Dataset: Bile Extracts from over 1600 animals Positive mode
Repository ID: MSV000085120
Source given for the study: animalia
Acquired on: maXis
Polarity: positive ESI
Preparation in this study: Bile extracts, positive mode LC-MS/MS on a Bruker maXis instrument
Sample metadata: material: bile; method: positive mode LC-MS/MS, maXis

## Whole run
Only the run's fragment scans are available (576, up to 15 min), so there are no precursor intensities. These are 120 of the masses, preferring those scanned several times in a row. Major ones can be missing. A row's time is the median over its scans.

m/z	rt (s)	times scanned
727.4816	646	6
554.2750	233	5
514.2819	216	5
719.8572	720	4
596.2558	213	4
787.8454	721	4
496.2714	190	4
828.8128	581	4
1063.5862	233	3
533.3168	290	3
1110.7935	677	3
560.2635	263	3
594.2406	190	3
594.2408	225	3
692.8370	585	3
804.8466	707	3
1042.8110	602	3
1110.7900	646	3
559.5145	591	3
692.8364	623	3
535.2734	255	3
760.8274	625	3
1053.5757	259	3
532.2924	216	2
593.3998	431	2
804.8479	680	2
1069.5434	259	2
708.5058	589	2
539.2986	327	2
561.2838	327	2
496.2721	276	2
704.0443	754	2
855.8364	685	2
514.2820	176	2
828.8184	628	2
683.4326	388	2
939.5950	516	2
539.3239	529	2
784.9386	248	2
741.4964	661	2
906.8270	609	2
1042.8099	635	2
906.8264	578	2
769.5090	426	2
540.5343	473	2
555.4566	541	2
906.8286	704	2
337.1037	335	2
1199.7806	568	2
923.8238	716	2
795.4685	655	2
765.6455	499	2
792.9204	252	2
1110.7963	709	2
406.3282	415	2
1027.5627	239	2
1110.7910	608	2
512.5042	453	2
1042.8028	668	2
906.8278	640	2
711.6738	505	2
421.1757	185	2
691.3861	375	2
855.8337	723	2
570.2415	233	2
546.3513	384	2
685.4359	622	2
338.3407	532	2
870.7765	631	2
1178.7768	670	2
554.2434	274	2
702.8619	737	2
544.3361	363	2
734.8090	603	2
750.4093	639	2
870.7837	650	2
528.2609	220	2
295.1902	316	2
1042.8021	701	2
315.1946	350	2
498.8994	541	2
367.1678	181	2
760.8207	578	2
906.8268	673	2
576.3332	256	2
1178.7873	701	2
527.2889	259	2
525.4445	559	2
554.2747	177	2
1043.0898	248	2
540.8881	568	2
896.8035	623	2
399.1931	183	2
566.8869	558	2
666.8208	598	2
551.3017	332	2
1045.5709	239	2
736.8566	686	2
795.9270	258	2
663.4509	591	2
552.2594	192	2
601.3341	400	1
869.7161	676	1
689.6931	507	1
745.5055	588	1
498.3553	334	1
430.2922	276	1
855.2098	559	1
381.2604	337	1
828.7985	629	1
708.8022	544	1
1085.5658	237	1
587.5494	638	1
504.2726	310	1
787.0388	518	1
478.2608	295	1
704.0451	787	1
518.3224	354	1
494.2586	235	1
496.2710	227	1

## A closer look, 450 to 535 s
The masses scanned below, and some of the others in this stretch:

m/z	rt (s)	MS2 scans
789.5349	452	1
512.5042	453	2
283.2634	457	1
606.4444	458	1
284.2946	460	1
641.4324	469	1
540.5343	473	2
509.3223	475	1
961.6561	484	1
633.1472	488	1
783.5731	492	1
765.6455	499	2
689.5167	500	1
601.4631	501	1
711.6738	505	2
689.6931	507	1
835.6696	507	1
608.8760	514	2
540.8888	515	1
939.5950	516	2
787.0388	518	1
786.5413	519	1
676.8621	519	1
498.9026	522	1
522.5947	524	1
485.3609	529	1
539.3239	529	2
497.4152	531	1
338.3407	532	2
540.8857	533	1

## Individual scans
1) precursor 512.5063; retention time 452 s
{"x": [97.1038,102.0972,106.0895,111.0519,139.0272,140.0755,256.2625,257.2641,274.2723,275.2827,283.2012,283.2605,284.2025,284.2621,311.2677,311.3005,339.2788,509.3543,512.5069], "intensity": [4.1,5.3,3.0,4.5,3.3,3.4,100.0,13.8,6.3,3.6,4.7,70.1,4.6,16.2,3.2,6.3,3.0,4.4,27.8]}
The ion is C32H66NO3+. A better scan would help confirm this.

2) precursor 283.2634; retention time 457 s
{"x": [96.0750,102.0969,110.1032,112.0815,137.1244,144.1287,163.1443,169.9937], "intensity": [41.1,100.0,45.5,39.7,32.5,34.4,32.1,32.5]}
Best ion formula, uncertain: C18H35O2+. A better scan would help confirm this. Some main peaks are unassigned, so the spectrum may be mixed.

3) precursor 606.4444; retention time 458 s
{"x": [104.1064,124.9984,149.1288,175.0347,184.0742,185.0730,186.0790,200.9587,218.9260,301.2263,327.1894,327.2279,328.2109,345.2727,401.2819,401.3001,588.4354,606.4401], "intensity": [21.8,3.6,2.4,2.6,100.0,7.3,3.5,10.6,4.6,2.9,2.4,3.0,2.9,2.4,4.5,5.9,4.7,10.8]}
Lipid: LPC 24:1 (C32H64NO7P, [M+H]+).
Peak formulas, by exact mass:
m/z 588.4354 C32H63NO6P+ loss of H2O
m/z 401.2819 C22H42O4P+
m/z 184.0742 C5H15NO4P+
m/z 104.1064 C5H14NO+

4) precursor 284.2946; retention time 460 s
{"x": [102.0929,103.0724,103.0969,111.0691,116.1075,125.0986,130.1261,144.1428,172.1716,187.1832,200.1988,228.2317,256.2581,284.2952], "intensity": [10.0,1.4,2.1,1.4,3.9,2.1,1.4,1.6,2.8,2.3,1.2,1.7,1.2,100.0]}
Ion C18H38NO+, likely [M+H]+ of C18H37NO; structure open.
Peak formulas, by exact mass:
m/z 284.2952 C18H38NO+ (precursor)
m/z 228.2317 C14H30NO+ loss of C4H8
m/z 172.1716 C10H22NO+
m/z 116.1075 C6H14NO+
m/z 102.0929 C5H12NO+
Chance of each structure for C18H37NO [M+H]+:
Dodecanamide, N-hexyl-, CCCCCCCCCCCC(=O)NCCCCCC 8%
N-ethylpalmitamide, CCCCCCCCCCCCCCCC(=O)NCC 6%
N,N-dimethylhexadecanamide, CCCCCCCCCCCCCCCC(=O)N(C)C 5%
N-butyltetradecanamide, CCCCCCCCCCCCCC(=O)NCCCC 5%
none of these 76%

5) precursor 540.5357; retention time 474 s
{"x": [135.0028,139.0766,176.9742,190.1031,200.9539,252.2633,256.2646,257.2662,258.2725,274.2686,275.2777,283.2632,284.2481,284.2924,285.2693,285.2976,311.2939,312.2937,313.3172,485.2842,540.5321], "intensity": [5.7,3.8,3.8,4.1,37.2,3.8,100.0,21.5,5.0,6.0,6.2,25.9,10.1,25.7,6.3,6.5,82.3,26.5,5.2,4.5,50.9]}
Best ion formula, uncertain: C34H70NO3+. A better scan would help confirm this.
Peak formulas, by exact mass:
m/z 540.5321 C34H70NO3+ (precursor)
m/z 311.2939 C20H39O2+
m/z 283.2632 C18H35O2+
m/z 256.2646 C16H34NO+

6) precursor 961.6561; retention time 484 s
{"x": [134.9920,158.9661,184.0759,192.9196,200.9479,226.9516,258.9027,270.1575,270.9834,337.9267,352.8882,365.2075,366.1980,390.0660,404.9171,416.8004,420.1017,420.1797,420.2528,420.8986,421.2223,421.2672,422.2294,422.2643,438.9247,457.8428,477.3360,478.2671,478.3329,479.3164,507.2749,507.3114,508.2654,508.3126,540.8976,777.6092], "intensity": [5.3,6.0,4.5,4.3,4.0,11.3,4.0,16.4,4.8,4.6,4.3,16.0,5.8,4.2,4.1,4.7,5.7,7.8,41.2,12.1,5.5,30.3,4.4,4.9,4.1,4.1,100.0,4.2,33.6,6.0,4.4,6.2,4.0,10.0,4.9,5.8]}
Best ion formula, uncertain: C48H99O14P2+. This ion alone may not settle the call.
Peak formulas, by exact mass:
m/z 365.2075 C17H34O6P+
m/z 270.9834 C6H8O10P+
m/z 258.9027 C3HO10P2+
m/z 134.9920 C3H3O6+

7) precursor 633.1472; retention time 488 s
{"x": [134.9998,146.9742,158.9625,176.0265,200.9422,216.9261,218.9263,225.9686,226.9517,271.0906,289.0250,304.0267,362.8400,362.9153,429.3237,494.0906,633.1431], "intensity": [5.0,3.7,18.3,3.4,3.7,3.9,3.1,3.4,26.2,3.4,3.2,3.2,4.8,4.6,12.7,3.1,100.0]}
Likely siloxane background ion. A better scan would help confirm this.

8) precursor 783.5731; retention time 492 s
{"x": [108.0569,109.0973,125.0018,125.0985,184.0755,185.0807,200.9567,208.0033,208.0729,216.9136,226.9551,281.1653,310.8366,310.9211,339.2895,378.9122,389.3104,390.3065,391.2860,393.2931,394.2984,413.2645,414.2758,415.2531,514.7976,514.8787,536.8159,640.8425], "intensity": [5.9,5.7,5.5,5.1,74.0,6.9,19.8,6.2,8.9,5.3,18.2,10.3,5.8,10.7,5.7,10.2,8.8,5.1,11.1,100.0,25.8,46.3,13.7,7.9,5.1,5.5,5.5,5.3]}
Probably PC 36:4, C44H80NO8P, as [M+H]+. What was isolated is the M+1 isotope of that ion.

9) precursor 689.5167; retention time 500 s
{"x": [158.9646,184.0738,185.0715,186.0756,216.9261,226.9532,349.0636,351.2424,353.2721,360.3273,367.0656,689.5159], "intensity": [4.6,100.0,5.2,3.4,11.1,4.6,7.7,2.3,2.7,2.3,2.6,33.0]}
Best ion formula, uncertain: C37H74N2O7P+. A better scan would help confirm this.
Peak formulas, by exact mass:
m/z 184.0738 C5H15NO4P+

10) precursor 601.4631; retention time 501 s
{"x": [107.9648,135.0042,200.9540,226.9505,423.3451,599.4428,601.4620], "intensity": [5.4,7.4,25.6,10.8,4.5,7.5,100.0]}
Best ion formula, uncertain: C36H66KO4+. This ion alone may not settle the call.

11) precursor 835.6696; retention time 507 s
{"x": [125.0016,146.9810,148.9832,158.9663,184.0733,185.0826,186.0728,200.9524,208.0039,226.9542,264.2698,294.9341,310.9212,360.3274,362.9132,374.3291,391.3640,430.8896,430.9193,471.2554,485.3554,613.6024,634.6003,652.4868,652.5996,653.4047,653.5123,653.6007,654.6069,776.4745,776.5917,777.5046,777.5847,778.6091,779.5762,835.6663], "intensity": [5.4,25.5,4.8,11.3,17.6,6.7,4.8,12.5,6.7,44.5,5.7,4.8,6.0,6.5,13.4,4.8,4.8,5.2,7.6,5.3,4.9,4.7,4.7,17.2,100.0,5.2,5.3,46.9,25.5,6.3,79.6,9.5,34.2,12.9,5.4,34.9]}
Probably SM 44:5;O2, C49H91N2O6P, as [M+H]+. A better scan would help confirm this.
Peak formulas, by exact mass:
m/z 835.6663 C49H92N2O6P+ (precursor)
m/z 778.6091 C46H85NO6P+ loss of C3H7N
m/z 776.5917 C46H83NO6P+ loss of C3H9N
m/z 360.3274 C24H42NO+
m/z 264.2698 C18H34N+
m/z 184.0733 C5H15NO4P+
m/z 125.0016 C2H6O4P+

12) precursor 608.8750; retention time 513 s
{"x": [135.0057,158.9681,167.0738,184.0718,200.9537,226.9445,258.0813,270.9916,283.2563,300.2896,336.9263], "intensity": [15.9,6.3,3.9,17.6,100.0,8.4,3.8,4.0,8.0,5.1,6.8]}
Likely inorganic or metal-containing ion.

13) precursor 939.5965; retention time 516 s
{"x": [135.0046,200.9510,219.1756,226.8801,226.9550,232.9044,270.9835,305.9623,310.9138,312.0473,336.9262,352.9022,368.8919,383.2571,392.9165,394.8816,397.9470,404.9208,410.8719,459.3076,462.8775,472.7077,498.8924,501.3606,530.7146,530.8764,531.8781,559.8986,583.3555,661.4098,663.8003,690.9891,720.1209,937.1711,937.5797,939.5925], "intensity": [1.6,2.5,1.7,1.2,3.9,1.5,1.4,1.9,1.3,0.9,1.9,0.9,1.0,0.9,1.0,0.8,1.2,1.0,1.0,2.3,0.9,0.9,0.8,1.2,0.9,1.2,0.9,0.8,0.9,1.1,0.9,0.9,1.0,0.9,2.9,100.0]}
Best ion formula, uncertain: C49H89NaO13P+. A better scan would help confirm this.

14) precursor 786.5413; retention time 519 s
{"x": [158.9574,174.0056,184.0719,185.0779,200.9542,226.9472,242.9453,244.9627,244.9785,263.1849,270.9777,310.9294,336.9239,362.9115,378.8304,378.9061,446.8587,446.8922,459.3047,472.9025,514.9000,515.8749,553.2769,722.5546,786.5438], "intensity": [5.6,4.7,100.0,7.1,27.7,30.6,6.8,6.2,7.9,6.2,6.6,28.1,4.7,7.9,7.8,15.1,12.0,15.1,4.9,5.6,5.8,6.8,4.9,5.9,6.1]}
Best ion formula, uncertain: C46H77NO7P+. This ion alone may not settle the call. Some main peaks are unassigned, so the spectrum may be mixed.

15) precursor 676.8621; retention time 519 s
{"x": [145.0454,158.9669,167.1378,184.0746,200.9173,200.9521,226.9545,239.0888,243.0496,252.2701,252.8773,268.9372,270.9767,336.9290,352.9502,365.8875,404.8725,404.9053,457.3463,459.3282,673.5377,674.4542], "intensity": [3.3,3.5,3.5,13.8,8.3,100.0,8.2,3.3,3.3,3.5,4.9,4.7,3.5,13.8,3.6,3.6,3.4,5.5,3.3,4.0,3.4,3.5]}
Likely inorganic or metal-containing ion. A better scan would help confirm this.

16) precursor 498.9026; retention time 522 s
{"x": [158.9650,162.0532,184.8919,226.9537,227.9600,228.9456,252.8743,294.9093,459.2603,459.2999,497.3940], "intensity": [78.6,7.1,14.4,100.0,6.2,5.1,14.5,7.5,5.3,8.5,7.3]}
Likely salt cluster ion.

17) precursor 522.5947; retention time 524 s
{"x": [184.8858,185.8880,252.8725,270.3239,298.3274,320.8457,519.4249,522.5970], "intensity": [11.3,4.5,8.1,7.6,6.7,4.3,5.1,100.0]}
Best ion formula, uncertain: C36H76N+.

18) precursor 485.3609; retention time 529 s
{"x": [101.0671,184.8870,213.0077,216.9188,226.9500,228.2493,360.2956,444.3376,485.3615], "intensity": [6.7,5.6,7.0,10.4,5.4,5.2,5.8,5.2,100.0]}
Best ion formula, uncertain: C29H50NaO4+. This ion alone may not settle the call.

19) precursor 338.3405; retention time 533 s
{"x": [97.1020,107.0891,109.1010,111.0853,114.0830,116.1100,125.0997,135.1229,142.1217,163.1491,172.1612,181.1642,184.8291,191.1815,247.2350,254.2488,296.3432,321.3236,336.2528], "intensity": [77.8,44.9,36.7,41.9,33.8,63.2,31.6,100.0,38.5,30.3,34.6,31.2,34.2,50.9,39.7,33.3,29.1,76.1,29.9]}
Best ion formula, uncertain: C22H44NO+. A better scan would help confirm this. Some main peaks are unassigned, so the spectrum may be mixed.

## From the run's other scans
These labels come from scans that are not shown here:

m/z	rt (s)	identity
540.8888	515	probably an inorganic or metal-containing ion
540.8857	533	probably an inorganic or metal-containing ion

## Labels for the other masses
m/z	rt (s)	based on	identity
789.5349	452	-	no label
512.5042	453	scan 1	probably C32H66NO3+
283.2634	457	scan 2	tentatively C18H35O2+ (the spectrum may be mixed)
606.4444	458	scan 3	LPC 24:1, C32H64NO7P [M+H]+
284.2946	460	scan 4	probably C18H37NO [M+H]+
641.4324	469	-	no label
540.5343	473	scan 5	tentatively C34H70NO3+
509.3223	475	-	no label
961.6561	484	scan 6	tentatively C48H99O14P2+
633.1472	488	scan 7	probably a siloxane background ion
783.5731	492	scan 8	perhaps an isotope peak of C44H81NO8P+
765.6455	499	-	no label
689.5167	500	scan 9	tentatively C37H74N2O7P+
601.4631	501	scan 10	tentatively C36H66KO4+
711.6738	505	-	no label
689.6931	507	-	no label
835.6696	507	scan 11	likely SM 44:5;O2, C49H91N2O6P [M+H]+
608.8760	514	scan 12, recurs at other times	probably an inorganic or metal-containing ion (perhaps background, or a peak's tail)
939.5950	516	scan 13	tentatively C49H89NaO13P+
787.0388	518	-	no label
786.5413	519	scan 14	tentatively C46H77NO7P+ (the spectrum may be mixed)
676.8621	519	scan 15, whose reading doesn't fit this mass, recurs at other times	no label (perhaps background, or a peak's tail)
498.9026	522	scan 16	probably a salt cluster ion
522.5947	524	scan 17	tentatively C36H76N+
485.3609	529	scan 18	tentatively C29H50NaO4+
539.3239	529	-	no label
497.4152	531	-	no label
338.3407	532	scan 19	tentatively C22H44NO+ (the spectrum may be mixed)